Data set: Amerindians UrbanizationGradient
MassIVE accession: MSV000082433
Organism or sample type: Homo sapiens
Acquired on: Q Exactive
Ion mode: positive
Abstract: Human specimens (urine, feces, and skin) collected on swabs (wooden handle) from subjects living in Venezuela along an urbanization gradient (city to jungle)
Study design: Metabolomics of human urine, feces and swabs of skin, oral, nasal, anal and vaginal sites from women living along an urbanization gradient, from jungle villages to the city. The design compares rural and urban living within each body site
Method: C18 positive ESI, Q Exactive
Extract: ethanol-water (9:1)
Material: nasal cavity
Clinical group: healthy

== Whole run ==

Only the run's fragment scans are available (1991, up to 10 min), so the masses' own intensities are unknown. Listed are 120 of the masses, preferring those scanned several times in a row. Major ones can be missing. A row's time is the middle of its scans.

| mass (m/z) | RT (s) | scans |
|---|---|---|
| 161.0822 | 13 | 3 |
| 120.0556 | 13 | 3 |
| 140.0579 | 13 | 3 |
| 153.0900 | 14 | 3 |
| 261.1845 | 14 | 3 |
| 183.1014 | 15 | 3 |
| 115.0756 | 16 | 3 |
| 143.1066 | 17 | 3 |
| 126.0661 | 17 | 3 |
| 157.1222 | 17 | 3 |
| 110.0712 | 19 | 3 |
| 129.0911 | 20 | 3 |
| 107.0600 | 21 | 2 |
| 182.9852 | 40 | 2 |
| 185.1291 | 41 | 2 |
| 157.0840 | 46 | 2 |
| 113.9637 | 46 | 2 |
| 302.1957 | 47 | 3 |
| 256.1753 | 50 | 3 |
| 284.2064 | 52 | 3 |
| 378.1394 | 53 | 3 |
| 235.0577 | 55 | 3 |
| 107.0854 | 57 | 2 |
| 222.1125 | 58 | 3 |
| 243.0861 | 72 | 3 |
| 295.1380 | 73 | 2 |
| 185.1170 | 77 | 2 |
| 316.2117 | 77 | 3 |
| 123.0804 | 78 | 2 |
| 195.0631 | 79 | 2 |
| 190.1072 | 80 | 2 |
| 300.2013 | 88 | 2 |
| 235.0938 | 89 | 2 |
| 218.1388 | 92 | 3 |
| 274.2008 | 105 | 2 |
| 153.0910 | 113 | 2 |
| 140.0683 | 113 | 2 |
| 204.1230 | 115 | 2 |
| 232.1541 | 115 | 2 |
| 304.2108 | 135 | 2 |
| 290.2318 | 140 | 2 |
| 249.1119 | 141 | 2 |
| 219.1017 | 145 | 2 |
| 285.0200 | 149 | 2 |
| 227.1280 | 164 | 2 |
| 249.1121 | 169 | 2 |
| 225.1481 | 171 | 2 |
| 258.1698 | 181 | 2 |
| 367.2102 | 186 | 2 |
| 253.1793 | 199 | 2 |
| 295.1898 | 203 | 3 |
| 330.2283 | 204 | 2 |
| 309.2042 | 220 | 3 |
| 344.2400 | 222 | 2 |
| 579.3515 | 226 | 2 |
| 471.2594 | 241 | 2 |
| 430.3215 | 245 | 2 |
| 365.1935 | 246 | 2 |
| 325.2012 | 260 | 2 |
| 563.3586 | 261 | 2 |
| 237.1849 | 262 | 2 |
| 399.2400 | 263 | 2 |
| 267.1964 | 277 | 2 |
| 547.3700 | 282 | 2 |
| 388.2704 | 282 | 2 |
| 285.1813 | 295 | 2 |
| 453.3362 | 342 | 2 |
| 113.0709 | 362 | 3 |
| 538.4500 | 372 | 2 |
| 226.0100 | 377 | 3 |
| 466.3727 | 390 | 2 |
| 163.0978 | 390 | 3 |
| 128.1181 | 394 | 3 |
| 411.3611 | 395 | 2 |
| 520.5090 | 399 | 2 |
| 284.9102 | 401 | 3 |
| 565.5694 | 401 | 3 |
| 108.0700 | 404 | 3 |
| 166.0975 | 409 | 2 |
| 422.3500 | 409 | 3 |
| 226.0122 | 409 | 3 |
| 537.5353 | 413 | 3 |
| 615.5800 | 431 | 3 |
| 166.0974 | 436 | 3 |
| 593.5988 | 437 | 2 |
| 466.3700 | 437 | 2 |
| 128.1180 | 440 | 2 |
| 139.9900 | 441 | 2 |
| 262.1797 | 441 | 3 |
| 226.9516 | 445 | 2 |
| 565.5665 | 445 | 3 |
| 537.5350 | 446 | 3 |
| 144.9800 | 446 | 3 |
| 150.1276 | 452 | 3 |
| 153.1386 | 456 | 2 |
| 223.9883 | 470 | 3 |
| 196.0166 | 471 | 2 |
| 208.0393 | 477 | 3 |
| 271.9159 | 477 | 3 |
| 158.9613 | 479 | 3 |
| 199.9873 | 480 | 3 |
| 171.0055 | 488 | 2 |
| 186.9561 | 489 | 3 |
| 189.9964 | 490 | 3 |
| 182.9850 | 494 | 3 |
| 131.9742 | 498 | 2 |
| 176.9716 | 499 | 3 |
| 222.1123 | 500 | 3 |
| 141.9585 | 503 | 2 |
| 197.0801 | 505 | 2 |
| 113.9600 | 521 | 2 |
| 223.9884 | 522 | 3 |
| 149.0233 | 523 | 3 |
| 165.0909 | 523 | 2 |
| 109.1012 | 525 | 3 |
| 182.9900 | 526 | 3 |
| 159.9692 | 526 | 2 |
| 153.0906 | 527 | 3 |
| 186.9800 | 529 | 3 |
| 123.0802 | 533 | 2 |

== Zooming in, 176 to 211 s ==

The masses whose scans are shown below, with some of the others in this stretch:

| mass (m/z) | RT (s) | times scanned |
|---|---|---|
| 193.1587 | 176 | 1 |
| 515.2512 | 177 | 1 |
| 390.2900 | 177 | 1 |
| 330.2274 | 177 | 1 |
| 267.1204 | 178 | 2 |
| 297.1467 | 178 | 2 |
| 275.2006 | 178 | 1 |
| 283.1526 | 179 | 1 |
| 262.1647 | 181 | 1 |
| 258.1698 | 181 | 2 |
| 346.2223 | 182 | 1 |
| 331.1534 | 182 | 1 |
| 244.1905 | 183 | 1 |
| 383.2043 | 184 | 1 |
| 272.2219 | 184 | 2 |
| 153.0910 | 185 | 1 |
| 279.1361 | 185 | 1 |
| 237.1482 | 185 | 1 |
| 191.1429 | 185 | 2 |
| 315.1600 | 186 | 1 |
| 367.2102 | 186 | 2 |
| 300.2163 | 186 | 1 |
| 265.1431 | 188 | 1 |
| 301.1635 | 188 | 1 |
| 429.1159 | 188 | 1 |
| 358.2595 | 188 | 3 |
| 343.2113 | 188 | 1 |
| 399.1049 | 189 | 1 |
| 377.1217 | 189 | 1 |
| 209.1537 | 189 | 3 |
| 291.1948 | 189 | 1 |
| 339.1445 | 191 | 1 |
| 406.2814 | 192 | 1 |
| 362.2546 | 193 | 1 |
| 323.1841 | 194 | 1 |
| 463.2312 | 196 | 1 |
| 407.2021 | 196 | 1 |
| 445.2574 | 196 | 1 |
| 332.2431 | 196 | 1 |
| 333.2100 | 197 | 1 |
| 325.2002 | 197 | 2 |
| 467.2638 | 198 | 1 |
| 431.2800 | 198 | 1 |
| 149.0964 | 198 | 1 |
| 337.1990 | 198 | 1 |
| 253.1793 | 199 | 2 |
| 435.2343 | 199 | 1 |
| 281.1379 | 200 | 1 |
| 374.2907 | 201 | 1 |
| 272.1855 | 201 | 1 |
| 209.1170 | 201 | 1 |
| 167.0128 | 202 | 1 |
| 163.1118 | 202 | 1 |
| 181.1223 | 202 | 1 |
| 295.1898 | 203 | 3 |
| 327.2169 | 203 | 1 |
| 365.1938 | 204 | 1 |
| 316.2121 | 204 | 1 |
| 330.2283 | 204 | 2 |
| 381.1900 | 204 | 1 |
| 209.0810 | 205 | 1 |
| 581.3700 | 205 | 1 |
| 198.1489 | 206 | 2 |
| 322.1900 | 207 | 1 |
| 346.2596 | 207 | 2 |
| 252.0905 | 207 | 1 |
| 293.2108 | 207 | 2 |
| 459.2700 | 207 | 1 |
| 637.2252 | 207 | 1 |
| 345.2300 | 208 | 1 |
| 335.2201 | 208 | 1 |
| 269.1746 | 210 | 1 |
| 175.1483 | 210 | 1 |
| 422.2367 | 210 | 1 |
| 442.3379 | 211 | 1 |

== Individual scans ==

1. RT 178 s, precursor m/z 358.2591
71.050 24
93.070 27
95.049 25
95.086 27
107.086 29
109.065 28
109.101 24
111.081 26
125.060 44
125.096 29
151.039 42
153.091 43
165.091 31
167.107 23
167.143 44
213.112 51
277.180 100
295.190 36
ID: Ion C19H36NO5+, likely [M+NH4]+ of C19H32O5; structure open.
Peak assignments:
- 71.050 = C4H7O+
- 93.070 = C7H9+
- 95.049 = C6H7O+
- 95.086 = C7H11+
- 107.086 = C8H11+
- 109.065 = C7H9O+
- 109.101 = C8H13+
- 111.081 = C7H11O+
- 125.060 = C7H9O2+
- 151.039 = C8H7O3+
- 153.091 = C9H13O2+
- 165.091 = C10H13O2+
- 167.107 = C10H15O2+ (C9H21NO3 lost)
- 167.143 = C11H19O+ (C8H17NO4 lost)
- 213.112 = C11H17O4+ (C8H19NO lost)
- 277.180 = C17H25O3+
- 295.190 = C17H27O4+

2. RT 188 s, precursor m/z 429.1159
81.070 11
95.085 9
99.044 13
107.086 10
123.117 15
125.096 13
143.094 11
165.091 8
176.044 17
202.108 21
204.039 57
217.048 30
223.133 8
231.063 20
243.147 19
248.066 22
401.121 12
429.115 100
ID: Tentative composition C20H22NaO9+.
Peak assignments:
- 81.070 = C6H9+
- 95.085 = C7H11+
- 99.044 = C5H7O2+
- 107.086 = C8H11+
- 123.117 = C9H15+
- 165.091 = C10H13O2+
- 176.044 = C8H9NaO3+•
- 204.039 = C9H9NaO4+•
- 217.048 = C10H10NaO4+
- 223.133 = C13H19O3+
- 231.063 = C11H12NaO4+ (C9H10O5 lost)
- 248.066 = C11H13NaO5+•
- 401.121 = C19H22NaO8+ (CO lost)
- 429.115 = precursor

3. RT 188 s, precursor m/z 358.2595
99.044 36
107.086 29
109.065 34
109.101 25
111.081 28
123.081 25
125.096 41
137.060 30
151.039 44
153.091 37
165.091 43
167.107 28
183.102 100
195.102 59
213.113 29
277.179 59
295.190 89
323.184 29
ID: Ion C19H36NO5+, likely [M+NH4]+ of C19H32O5; structure open.
Peak assignments:
- 99.044 = C5H7O2+
- 107.086 = C8H11+
- 109.065 = C7H9O+
- 109.101 = C8H13+
- 111.081 = C7H11O+
- 123.081 = C8H11O+
- 137.060 = C8H9O2+
- 151.039 = C8H7O3+
- 153.091 = C9H13O2+
- 165.091 = C10H13O2+
- 167.107 = C10H15O2+ (C9H21NO3 lost)
- 183.102 = C10H15O3+ (C9H21NO2 lost)
- 195.102 = C11H15O3+
- 213.113 = C11H17O4+ (C8H19NO lost)
- 277.179 = C17H25O3+
- 295.190 = C17H27O4+

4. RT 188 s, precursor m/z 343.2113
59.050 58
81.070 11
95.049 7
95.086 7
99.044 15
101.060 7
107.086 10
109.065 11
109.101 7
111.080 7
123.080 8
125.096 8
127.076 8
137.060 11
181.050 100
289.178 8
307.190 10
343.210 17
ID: Ion C18H31O6+, likely [M+H]+ of C18H30O6; structure open.
Peak assignments:
- 59.050 = C3H7O+
- 81.070 = C6H9+
- 95.049 = C6H7O+
- 95.086 = C7H11+
- 99.044 = C5H7O2+
- 101.060 = C5H9O2+
- 107.086 = C8H11+
- 109.065 = C7H9O+
- 109.101 = C8H13+
- 111.080 = C7H11O+
- 123.080 = C8H11O+
- 127.076 = C7H11O2+
- 137.060 = C8H9O2+
- 181.050 = C9H9O4+
- 289.178 = C18H25O3+ (3 H2O lost)
- 307.190 = C18H27O4+ (2 H2O lost)
- 343.210 = precursor

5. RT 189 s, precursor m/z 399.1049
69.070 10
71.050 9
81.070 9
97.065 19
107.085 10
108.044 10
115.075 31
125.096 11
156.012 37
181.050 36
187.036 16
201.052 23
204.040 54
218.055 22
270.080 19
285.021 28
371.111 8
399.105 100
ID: Tentative composition C19H20NaO8+.
Peak assignments:
- 69.070 = C5H9+
- 71.050 = C4H7O+
- 81.070 = C6H9+
- 97.065 = C6H9O+
- 107.085 = C8H11+
- 115.075 = C6H11O2+
- 181.050 = C9H9O4+
- 187.036 = C9H8NaO3+
- 201.052 = C10H10NaO3+ (C9H10O5 lost)
- 204.040 = C9H9NaO4+•
- 218.055 = C10H11NaO4+•
- 371.111 = C18H20NaO7+ (CO lost)
- 399.105 = precursor

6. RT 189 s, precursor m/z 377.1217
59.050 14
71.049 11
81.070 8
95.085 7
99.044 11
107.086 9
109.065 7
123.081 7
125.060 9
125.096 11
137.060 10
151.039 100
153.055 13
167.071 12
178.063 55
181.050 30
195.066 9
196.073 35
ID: Ion C19H21O8+, likely [M+H]+ of C19H20O8; structure open.
Peak assignments:
- 59.050 = C3H7O+
- 71.049 = C4H7O+
- 81.070 = C6H9+
- 95.085 = C7H11+
- 99.044 = C5H7O2+
- 107.086 = C8H11+
- 109.065 = C7H9O+
- 123.081 = C8H11O+
- 125.060 = C7H9O2+
- 137.060 = C8H9O2+
- 151.039 = C8H7O3+
- 153.055 = C8H9O3+
- 167.071 = C9H11O3+
- 178.063 = C10H10O3+•
- 181.050 = C9H9O4+ (C10H12O4 lost)
- 195.066 = C10H11O4+ (C9H10O4 lost)
- 196.073 = C10H12O4+•

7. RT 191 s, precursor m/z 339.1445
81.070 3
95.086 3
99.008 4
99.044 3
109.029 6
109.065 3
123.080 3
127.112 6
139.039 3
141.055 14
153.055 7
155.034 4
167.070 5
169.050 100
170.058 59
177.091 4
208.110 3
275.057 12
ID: Ion C17H23O7+, likely [M+H]+ of C17H22O7; structure open.
Peak assignments:
- 109.029 = C6H5O2+
- 127.112 = C8H15O+
- 141.055 = C7H9O3+ (C10H14O4 lost)
- 153.055 = C8H9O3+ (C9H14O4 lost)
- 155.034 = C7H7O4+ (C10H16O3 lost)
- 167.070 = C9H11O3+ (C8H12O4 lost)
- 169.050 = C8H9O4+ (C9H14O3 lost)
- 170.058 = C8H10O4+•
- 177.091 = C11H13O2+ (C6H10O5 lost)

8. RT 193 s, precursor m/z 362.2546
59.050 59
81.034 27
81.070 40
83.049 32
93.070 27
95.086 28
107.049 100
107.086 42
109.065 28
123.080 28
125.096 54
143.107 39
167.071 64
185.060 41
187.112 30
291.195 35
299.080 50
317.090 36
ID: Ion C18H36NO6+, likely [M+NH4]+ of C18H32O6; structure open. A better scan would help confirm this.
Chance of each structure for C18H32O6 [M+NH4]+:
- delta14-10-PhytoF, CCC(O)C=CC1OC(C(O)CCCCCCCC(=O)O)CC1O (0.04)
- delta14-9-PhytoF, CCC(O)C=CC(O)C1CC(O)C(CCCCCCCC(=O)O)O1 (0.04)
- FA 18:2+4O, CCC(O)C1CC(O)C(C=CC(O)CCCCCCCC(=O)O)O1 (0.03)
- other (0.89)
Peak assignments:
- 59.050 = C3H7O+
- 81.034 = C5H5O+
- 81.070 = C6H9+
- 83.049 = C5H7O+
- 93.070 = C7H9+
- 95.086 = C7H11+
- 107.049 = C7H7O+
- 107.086 = C8H11+
- 109.065 = C7H9O+
- 123.080 = C8H11O+
- 143.107 = C8H15O2+
- 167.071 = C9H11O3+
- 187.112 = C13H15O+
- 291.195 = C18H27O3+

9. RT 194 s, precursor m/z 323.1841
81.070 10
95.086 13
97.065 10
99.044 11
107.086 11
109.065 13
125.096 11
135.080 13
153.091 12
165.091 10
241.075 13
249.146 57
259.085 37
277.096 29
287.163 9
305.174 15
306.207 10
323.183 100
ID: Tentative composition C16H28NaO5+. A better scan would help confirm this.
Peak assignments:
- 81.070 = C6H9+
- 95.086 = C7H11+
- 97.065 = C6H9O+
- 99.044 = C5H7O2+
- 107.086 = C8H11+
- 109.065 = C7H9O+
- 135.080 = C9H11O+
- 153.091 = C9H13O2+ (C7H15NaO3 lost)
- 165.091 = C10H13O2+
- 249.146 = C13H22NaO3+ (C3H6O2 lost)
- 305.174 = C16H26NaO4+ (H2O lost)
- 323.183 = precursor

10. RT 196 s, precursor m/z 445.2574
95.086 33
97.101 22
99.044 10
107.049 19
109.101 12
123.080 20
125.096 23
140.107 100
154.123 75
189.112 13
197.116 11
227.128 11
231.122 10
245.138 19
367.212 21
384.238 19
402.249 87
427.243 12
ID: Tentative composition C26H37O6+. A better scan would help confirm this. Some main peaks are unassigned, so the spectrum may be mixed.

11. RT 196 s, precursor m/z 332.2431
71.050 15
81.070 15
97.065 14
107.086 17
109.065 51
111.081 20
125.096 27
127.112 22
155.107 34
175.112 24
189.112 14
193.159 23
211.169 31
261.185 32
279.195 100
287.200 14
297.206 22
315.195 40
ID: Ion C17H34NO5+, likely [M+NH4]+ of C17H30O5; structure open.
Peak assignments:
- 71.050 = C4H7O+
- 81.070 = C6H9+
- 97.065 = C6H9O+
- 107.086 = C8H11+
- 109.065 = C7H9O+
- 111.081 = C7H11O+
- 127.112 = C8H15O+
- 155.107 = C9H15O2+ (C8H19NO3 lost)
- 175.112 = C12H15O+
- 189.112 = C9H17O4+ (C8H17NO lost)
- 211.169 = C13H23O2+ (C4H11NO3 lost)
- 261.185 = C17H25O2+
- 279.195 = C17H27O3+ (2 H2O + NH3 lost)
- 297.206 = C17H29O4+ (H2O + NH3 lost)

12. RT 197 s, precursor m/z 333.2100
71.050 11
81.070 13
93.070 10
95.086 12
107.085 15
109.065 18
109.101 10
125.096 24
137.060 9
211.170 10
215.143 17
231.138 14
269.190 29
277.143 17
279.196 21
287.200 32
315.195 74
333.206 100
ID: Fragments with one fitting formula: 109.101 C8H13+, 107.085 C8H11+, 95.086 C7H11+, 93.070 C7H9+, 81.070 C6H9+, 71.050 C4H7O+.

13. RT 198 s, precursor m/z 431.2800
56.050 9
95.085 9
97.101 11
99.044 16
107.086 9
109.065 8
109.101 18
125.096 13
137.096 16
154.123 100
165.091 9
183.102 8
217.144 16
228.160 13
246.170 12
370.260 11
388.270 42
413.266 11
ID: Fragments with one fitting formula: 137.096 C9H13O+, 109.101 C8H13+, 109.065 C7H9O+, 107.086 C8H11+, 97.101 C7H13+, 95.085 C7H11+, 56.050 C3H6N+.

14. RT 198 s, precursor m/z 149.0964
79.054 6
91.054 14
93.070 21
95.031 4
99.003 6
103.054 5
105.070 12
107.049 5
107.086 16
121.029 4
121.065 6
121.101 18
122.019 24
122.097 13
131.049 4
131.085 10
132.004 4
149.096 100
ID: Ion formula C10H13O+; adduct and structure open.
Peak assignments:
- 79.054 = C6H7+ (C4H6O lost)
- 91.054 = C7H7+ (C3H6O lost)
- 93.070 = C7H9+ (C3H4O lost)
- 103.054 = C8H7+ (C2H6O lost)
- 105.070 = C8H9+ (C2H4O lost)
- 107.049 = C7H7O+ (C3H6 lost)
- 107.086 = C8H11+ (C2H2O lost)
- 121.065 = C8H9O+ (C2H4 lost)
- 131.085 = C10H11+ (H2O lost)
- 149.096 = precursor

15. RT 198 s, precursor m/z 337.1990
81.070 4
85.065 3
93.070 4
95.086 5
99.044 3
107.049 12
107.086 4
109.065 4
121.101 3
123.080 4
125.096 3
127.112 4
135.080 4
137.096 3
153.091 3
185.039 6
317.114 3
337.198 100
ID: Appears at about the same time as scan 11, and the two masses fit one molecule, C17H30O5, as [M+NH4]+ there and [M+Na]+ here. Without that clue: Tentative formulas, best first: C19H29O5+ 0.81. Under C19H29O5+: fragments: 153.091 C9H13O2+, 137.096 C9H13O+, 135.080 C9H11O+, 127.112 C8H15O+, 123.080 C8H11O+, 109.065 C7H9O+, 107.086 C8H11+, 107.049 C7H7O+, 99.044 C5H7O2+, 95.086 C7H11+, 93.070 C7H9+, 85.065 C5H9O+, 81.070 C6H9+.

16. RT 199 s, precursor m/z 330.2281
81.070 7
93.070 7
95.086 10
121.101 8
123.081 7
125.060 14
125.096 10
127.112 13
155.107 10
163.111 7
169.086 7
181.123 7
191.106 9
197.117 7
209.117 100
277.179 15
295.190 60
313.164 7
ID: Ion C17H32NO5+, likely [M+NH4]+ of C17H28O5; structure open.
Peak assignments:
- 81.070 = C6H9+
- 93.070 = C7H9+
- 95.086 = C7H11+
- 123.081 = C8H11O+
- 125.060 = C7H9O2+
- 127.112 = C8H15O+
- 155.107 = C9H15O2+ (C8H17NO3 lost)
- 163.111 = C11H15O+
- 169.086 = C9H13O3+ (C8H19NO2 lost)
- 181.123 = C11H17O2+ (C6H15NO3 lost)
- 197.117 = C11H17O3+ (C6H15NO2 lost)
- 277.179 = C17H25O3+ (2 H2O + NH3 lost)
- 295.190 = C17H27O4+ (H2O + NH3 lost)

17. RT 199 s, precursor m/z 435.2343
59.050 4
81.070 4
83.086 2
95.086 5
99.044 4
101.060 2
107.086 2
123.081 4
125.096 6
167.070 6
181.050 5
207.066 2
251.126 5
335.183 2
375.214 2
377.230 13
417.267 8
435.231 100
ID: Neutral losses: C2H4O2 to 375.214. Fragments with one fitting formula: 107.086 C8H11+, 101.060 C5H9O2+, 99.044 C5H7O2+, 95.086 C7H11+, 83.086 C6H11+, 81.070 C6H9+, 59.050 C3H7O+.

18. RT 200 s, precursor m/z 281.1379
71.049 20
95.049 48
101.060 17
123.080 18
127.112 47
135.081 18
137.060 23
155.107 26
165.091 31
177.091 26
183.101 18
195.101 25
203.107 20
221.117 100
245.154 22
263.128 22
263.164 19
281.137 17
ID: Ion C15H21O5+, likely [M+H]+ of C15H20O5; structure open.
Chance of each structure for C15H20O5 [M+H]+:
- Phaseic acid, CC(C=CC1(O)C2(C)COC1(C)CC(=O)C2)=CC(=O)O (0.31)
- other (0.69)
Peak assignments:
- 71.049 = C4H7O+
- 95.049 = C6H7O+ (C9H14O4 lost)
- 101.060 = C5H9O2+ (C10H12O3 lost)
- 123.080 = C8H11O+ (C7H10O4 lost)
- 127.112 = C8H15O+ (C7H6O4 lost)
- 135.081 = C9H11O+ (C6H10O4 lost)
- 137.060 = C8H9O2+ (C7H12O3 lost)
- 155.107 = C9H15O2+ (C6H6O3 lost)
- 165.091 = C10H13O2+ (C5H8O3 lost)
- 177.091 = C11H13O2+ (C4H8O3 lost)
- 183.101 = C10H15O3+ (C5H6O2 lost)
- 195.101 = C11H15O3+ (C4H6O2 lost)
- 203.107 = C13H15O2+ (C2H6O3 lost)
- 221.117 = C13H17O3+ (C2H4O2 lost)
- 263.128 = C15H19O4+ (H2O lost)
- 281.137 = precursor

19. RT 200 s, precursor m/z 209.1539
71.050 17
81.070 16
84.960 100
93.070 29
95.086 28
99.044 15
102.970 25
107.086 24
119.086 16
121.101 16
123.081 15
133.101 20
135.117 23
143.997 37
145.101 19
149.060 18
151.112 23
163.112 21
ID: Ion formula C13H21O2+; adduct and structure open.
Chance of each structure for C13H20O2 [M+H]+:
- CC(=O)C=CC12OC1(C)CCCC2(C)C (0.25)
- CC1CC=C2C(C)(C)CC(=O)CC2(C)O1 (0.04)
- other (0.71)
Peak assignments:
- 71.050 = C4H7O+ (C9H14O lost)
- 81.070 = C6H9+ (C7H12O2 lost)
- 93.070 = C7H9+ (C6H12O2 lost)
- 95.086 = C7H11+ (C6H10O2 lost)
- 99.044 = C5H7O2+ (C8H14 lost)
- 107.086 = C8H11+ (C5H10O2 lost)
- 119.086 = C9H11+ (C4H10O2 lost)
- 123.081 = C8H11O+ (C5H10O lost)
- 135.117 = C10H15+ (C3H6O2 lost)
- 145.101 = C11H13+
- 151.112 = C10H15O+ (C3H6O lost)
- 163.112 = C11H15O+ (C2H6O lost)

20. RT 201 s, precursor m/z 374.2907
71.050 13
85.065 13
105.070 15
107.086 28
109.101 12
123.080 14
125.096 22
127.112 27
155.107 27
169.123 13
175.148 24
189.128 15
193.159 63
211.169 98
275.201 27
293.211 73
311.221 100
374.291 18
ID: Tentative composition C20H40NO5+. A better scan would help confirm this.
Peak assignments:
- 71.050 = C4H7O+
- 85.065 = C5H9O+
- 105.070 = C8H9+
- 107.086 = C8H11+
- 109.101 = C8H13+
- 123.080 = C8H11O+
- 127.112 = C8H15O+
- 155.107 = C9H15O2+
- 169.123 = C10H17O2+
- 175.148 = C13H19+
- 189.128 = C13H17O+
- 193.159 = C13H21O+
- 211.169 = C13H23O2+ (C7H17NO3 lost)
- 275.201 = C18H27O2+
- 293.211 = C18H29O3+
- 311.221 = C18H31O4+
- 374.291 = precursor

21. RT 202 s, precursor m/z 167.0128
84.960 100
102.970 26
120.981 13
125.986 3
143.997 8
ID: Reads as inorganic or metal-containing ion.

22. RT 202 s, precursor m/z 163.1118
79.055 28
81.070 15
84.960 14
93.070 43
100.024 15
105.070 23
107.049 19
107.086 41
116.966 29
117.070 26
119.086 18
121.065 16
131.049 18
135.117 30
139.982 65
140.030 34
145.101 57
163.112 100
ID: Ion formula C11H15O+; adduct and structure open.
Peak assignments:
- 79.055 = C6H7+ (C5H8O lost)
- 81.070 = C6H9+ (C5H6O lost)
- 93.070 = C7H9+ (C4H6O lost)
- 105.070 = C8H9+ (C3H6O lost)
- 107.049 = C7H7O+ (C4H8 lost)
- 107.086 = C8H11+ (C3H4O lost)
- 117.070 = C9H9+ (C2H6O lost)
- 119.086 = C9H11+ (C2H4O lost)
- 121.065 = C8H9O+ (C3H6 lost)
- 135.117 = C10H15+ (CO lost)
- 145.101 = C11H13+ (H2O lost)
- 163.112 = precursor

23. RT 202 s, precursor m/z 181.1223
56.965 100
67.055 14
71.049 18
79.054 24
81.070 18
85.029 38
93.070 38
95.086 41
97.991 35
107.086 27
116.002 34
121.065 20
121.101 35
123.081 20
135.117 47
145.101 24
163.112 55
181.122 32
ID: Ion formula C11H17O2+; adduct and structure open.
Peak assignments:
- 67.055 = C5H7+ (C6H10O2 lost)
- 71.049 = C4H7O+ (C7H10O lost)
- 79.054 = C6H7+ (C5H10O2 lost)
- 81.070 = C6H9+ (C5H8O2 lost)
- 85.029 = C4H5O2+ (C7H12 lost)
- 93.070 = C7H9+ (C4H8O2 lost)
- 95.086 = C7H11+ (C4H6O2 lost)
- 107.086 = C8H11+ (C3H6O2 lost)
- 121.065 = C8H9O+ (C3H8O lost)
- 123.081 = C8H11O+ (C3H6O lost)
- 135.117 = C10H15+ (CH2O2 lost)
- 145.101 = C11H13+ (2 H2O lost)
- 163.112 = C11H15O+ (H2O lost)
- 181.122 = precursor

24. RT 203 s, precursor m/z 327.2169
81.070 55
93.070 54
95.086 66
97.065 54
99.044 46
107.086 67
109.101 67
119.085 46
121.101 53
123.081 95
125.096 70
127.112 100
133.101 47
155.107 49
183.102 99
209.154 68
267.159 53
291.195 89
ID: Ion C18H31O5+, likely [M+H]+ of C18H30O5; structure open.
Peak assignments:
- 81.070 = C6H9+
- 93.070 = C7H9+
- 95.086 = C7H11+
- 97.065 = C6H9O+
- 99.044 = C5H7O2+
- 107.086 = C8H11+
- 109.101 = C8H13+
- 119.085 = C9H11+
- 123.081 = C8H11O+
- 127.112 = C8H15O+
- 155.107 = C9H15O2+ (C9H16O3 lost)
- 183.102 = C10H15O3+ (C8H16O2 lost)
- 209.154 = C13H21O2+ (C5H10O3 lost)
- 267.159 = C15H23O4+ (C3H8O lost)
- 291.195 = C18H27O3+ (2 H2O lost)

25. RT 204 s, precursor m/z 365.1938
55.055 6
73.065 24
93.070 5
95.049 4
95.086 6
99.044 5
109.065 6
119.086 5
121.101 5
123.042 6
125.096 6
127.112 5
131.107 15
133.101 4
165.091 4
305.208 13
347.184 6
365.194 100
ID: Neutral losses: H2O to 347.184. Tentative formulas, best first: C18H30NaO6+ 0.56; C15H29N2O8+ 0.18. If right, neutral C18H30O6, [M+Na]+. Under C18H30NaO6+: assigned ions: 347.184 C18H28NaO5+, 165.091 C10H13O2+, 131.107 C7H15O2+, 127.112 C8H15O+, 123.042 C5H8NaO2+, 119.086 C9H11+, 109.065 C7H9O+, 99.044 C5H7O2+, 95.086 C7H11+, 95.049 C6H7O+, 93.070 C7H9+, 73.065 C4H9O+, 55.055 C4H7+.

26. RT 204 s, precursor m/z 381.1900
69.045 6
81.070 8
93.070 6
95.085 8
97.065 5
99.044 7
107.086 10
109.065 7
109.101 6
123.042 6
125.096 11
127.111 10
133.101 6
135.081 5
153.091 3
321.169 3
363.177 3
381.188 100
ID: Tentative composition C18H30NaO7+. This ion alone may not settle the call.
Peak assignments:
- 81.070 = C6H9+
- 93.070 = C7H9+
- 95.085 = C7H11+
- 97.065 = C6H9O+
- 99.044 = C5H7O2+
- 107.086 = C8H11+
- 109.065 = C7H9O+
- 109.101 = C8H13+
- 123.042 = C5H8NaO2+
- 127.111 = C8H15O+
- 135.081 = C9H11O+
- 153.091 = C9H13O2+
- 363.177 = C18H28NaO6+ (H2O lost)
- 381.188 = precursor

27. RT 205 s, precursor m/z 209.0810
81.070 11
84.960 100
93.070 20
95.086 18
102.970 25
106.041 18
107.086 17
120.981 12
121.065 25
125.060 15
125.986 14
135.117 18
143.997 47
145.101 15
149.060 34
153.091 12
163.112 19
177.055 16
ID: Ion formula C11H13O4+; adduct and structure open. A better scan would help confirm this. Some main peaks are unassigned, so the spectrum may be mixed.

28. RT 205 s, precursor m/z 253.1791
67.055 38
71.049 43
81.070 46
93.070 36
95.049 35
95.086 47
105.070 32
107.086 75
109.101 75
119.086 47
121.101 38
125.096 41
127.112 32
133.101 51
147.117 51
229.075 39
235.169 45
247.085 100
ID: Ion C15H25O3+, likely [M+H]+ of C15H24O3; structure open.
Peak assignments:
- 67.055 = C5H7+ (C10H18O3 lost)
- 71.049 = C4H7O+ (C11H18O2 lost)
- 81.070 = C6H9+ (C9H16O3 lost)
- 93.070 = C7H9+ (C8H16O3 lost)
- 95.049 = C6H7O+ (C9H18O2 lost)
- 95.086 = C7H11+ (C8H14O3 lost)
- 105.070 = C8H9+ (C7H16O3 lost)
- 107.086 = C8H11+ (C7H14O3 lost)
- 109.101 = C8H13+ (C7H12O3 lost)
- 119.086 = C9H11+ (C6H14O3 lost)
- 127.112 = C8H15O+ (C7H10O2 lost)
- 147.117 = C11H15+ (C4H10O3 lost)
- 235.169 = C15H23O2+ (H2O lost)

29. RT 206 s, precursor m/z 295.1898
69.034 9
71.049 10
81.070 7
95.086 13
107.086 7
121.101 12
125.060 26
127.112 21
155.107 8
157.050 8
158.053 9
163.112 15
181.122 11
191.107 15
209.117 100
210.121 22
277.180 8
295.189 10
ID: Ion C17H27O4+, likely [M+H]+ of C17H26O4; structure open.
Peak assignments:
- 69.034 = C4H5O+
- 71.049 = C4H7O+
- 81.070 = C6H9+
- 95.086 = C7H11+
- 107.086 = C8H11+ (C9H16O4 lost)
- 125.060 = C7H9O2+ (C10H18O2 lost)
- 127.112 = C8H15O+ (C9H12O3 lost)
- 155.107 = C9H15O2+ (C8H12O2 lost)
- 157.050 = C7H9O4+ (C10H18 lost)
- 163.112 = C11H15O+ (C6H12O3 lost)
- 181.122 = C11H17O2+ (C6H10O2 lost)
- 191.107 = C12H15O2+ (C5H12O2 lost)
- 209.117 = C12H17O3+ (C5H10O lost)
- 277.180 = C17H25O3+ (H2O lost)
- 295.189 = precursor

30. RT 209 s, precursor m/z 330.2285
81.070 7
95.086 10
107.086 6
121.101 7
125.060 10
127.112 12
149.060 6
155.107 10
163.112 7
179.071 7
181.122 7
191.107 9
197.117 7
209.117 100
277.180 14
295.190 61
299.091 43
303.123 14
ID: Ion C17H32NO5+, likely [M+NH4]+ of C17H28O5; structure open. Some main peaks are unassigned, so the spectrum may be mixed.

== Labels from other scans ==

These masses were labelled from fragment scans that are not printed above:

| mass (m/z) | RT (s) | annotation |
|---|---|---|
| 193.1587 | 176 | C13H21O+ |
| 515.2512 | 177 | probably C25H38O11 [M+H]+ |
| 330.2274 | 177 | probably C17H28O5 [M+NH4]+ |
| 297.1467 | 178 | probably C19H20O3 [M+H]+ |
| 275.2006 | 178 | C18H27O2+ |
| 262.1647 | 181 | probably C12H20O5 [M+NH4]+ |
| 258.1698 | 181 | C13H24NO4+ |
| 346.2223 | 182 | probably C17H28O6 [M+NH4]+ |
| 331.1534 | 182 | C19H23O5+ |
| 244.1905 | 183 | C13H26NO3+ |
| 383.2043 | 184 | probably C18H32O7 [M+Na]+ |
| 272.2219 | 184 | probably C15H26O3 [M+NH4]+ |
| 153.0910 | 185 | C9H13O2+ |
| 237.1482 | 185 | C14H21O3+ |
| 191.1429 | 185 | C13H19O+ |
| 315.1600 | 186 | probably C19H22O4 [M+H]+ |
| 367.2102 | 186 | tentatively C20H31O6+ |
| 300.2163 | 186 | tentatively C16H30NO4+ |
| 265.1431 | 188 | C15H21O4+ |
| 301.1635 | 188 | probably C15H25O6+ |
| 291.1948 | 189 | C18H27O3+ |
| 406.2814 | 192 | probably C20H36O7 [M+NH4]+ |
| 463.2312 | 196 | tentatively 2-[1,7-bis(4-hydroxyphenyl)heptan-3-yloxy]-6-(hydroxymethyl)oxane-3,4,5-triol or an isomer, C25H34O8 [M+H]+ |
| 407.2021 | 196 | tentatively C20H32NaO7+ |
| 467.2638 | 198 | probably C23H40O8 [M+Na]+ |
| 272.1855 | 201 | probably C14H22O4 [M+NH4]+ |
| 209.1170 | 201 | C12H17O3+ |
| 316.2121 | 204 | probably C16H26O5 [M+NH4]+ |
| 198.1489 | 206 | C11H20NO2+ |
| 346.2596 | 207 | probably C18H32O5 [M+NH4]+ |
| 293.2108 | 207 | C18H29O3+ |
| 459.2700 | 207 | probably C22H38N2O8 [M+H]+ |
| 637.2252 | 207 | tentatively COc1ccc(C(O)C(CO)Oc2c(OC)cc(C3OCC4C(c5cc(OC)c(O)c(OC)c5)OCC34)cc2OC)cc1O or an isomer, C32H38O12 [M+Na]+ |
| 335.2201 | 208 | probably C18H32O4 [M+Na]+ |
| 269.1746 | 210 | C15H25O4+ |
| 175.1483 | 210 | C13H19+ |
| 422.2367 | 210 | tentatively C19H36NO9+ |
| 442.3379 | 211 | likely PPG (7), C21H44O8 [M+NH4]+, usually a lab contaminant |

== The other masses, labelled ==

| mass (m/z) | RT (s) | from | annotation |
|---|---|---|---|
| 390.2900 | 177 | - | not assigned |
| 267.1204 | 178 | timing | probably [M+Na]+ of the molecule that gives 262.1647 (C12H20O5) |
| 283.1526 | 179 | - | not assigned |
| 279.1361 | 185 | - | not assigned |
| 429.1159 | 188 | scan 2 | tentatively C20H22NaO9+ |
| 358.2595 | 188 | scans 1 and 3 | probably C19H32O5 [M+NH4]+ |
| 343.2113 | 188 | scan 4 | probably C18H30O6 [M+H]+ |
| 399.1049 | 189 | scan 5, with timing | probably [M+Na]+ of the molecule that gives 377.1217 (C19H20O8) |
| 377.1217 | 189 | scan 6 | probably C19H20O8 [M+H]+ |
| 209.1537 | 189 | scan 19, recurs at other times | C13H21O2+ (perhaps background, or a peak's tail) |
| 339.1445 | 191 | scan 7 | probably C17H22O7 [M+H]+ |
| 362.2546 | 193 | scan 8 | probably C18H32O6 [M+NH4]+ |
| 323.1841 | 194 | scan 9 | tentatively C16H28NaO5+ |
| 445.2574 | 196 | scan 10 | tentatively C26H37O6+ (the spectrum may be mixed) |
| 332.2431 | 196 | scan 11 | probably C17H30O5 [M+NH4]+ |
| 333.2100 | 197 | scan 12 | not assigned |
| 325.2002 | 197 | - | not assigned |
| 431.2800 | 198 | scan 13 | not assigned |
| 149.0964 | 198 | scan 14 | C10H13O+ |
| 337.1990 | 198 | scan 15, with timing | probably [M+Na]+ of the molecule that gives 332.2431 (C17H30O5) |
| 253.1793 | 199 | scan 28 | probably C15H24O3 [M+H]+ |
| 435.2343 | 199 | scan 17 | not assigned |
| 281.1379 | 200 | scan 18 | probably C15H20O5 [M+H]+ |
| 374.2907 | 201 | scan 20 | tentatively C20H40NO5+ |
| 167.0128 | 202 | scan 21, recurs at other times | probably an inorganic or metal-containing ion (perhaps background, or a peak's tail) |
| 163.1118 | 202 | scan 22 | C11H15O+ |
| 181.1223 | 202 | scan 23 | C11H17O2+ |
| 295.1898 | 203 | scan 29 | probably C17H26O4 [M+H]+ |
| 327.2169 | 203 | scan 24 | probably C18H30O5 [M+H]+ |
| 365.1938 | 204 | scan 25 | not assigned |
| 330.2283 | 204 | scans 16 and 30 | probably C17H28O5 [M+NH4]+ |
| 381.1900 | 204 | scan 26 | tentatively C18H30NaO7+ |
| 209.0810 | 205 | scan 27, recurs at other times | probably C11H13O4+ (the spectrum may be mixed) (perhaps background, or a peak's tail) |
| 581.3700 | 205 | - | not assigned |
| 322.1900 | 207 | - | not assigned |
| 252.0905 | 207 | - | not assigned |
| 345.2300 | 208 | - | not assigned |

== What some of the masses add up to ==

- At 181 s, 2 masses probably come from one molecule, C12H20O5: 262.1647 [M+NH4]+ and 267.1204 [M+Na]+.
- At 189 s, 2 masses probably come from one molecule, C19H20O8: 377.1217 [M+H]+ and 399.1049 [M+Na]+.
- At 196 s, 2 masses probably come from one molecule, C17H30O5: 332.2431 [M+NH4]+ and 337.1990 [M+Na]+.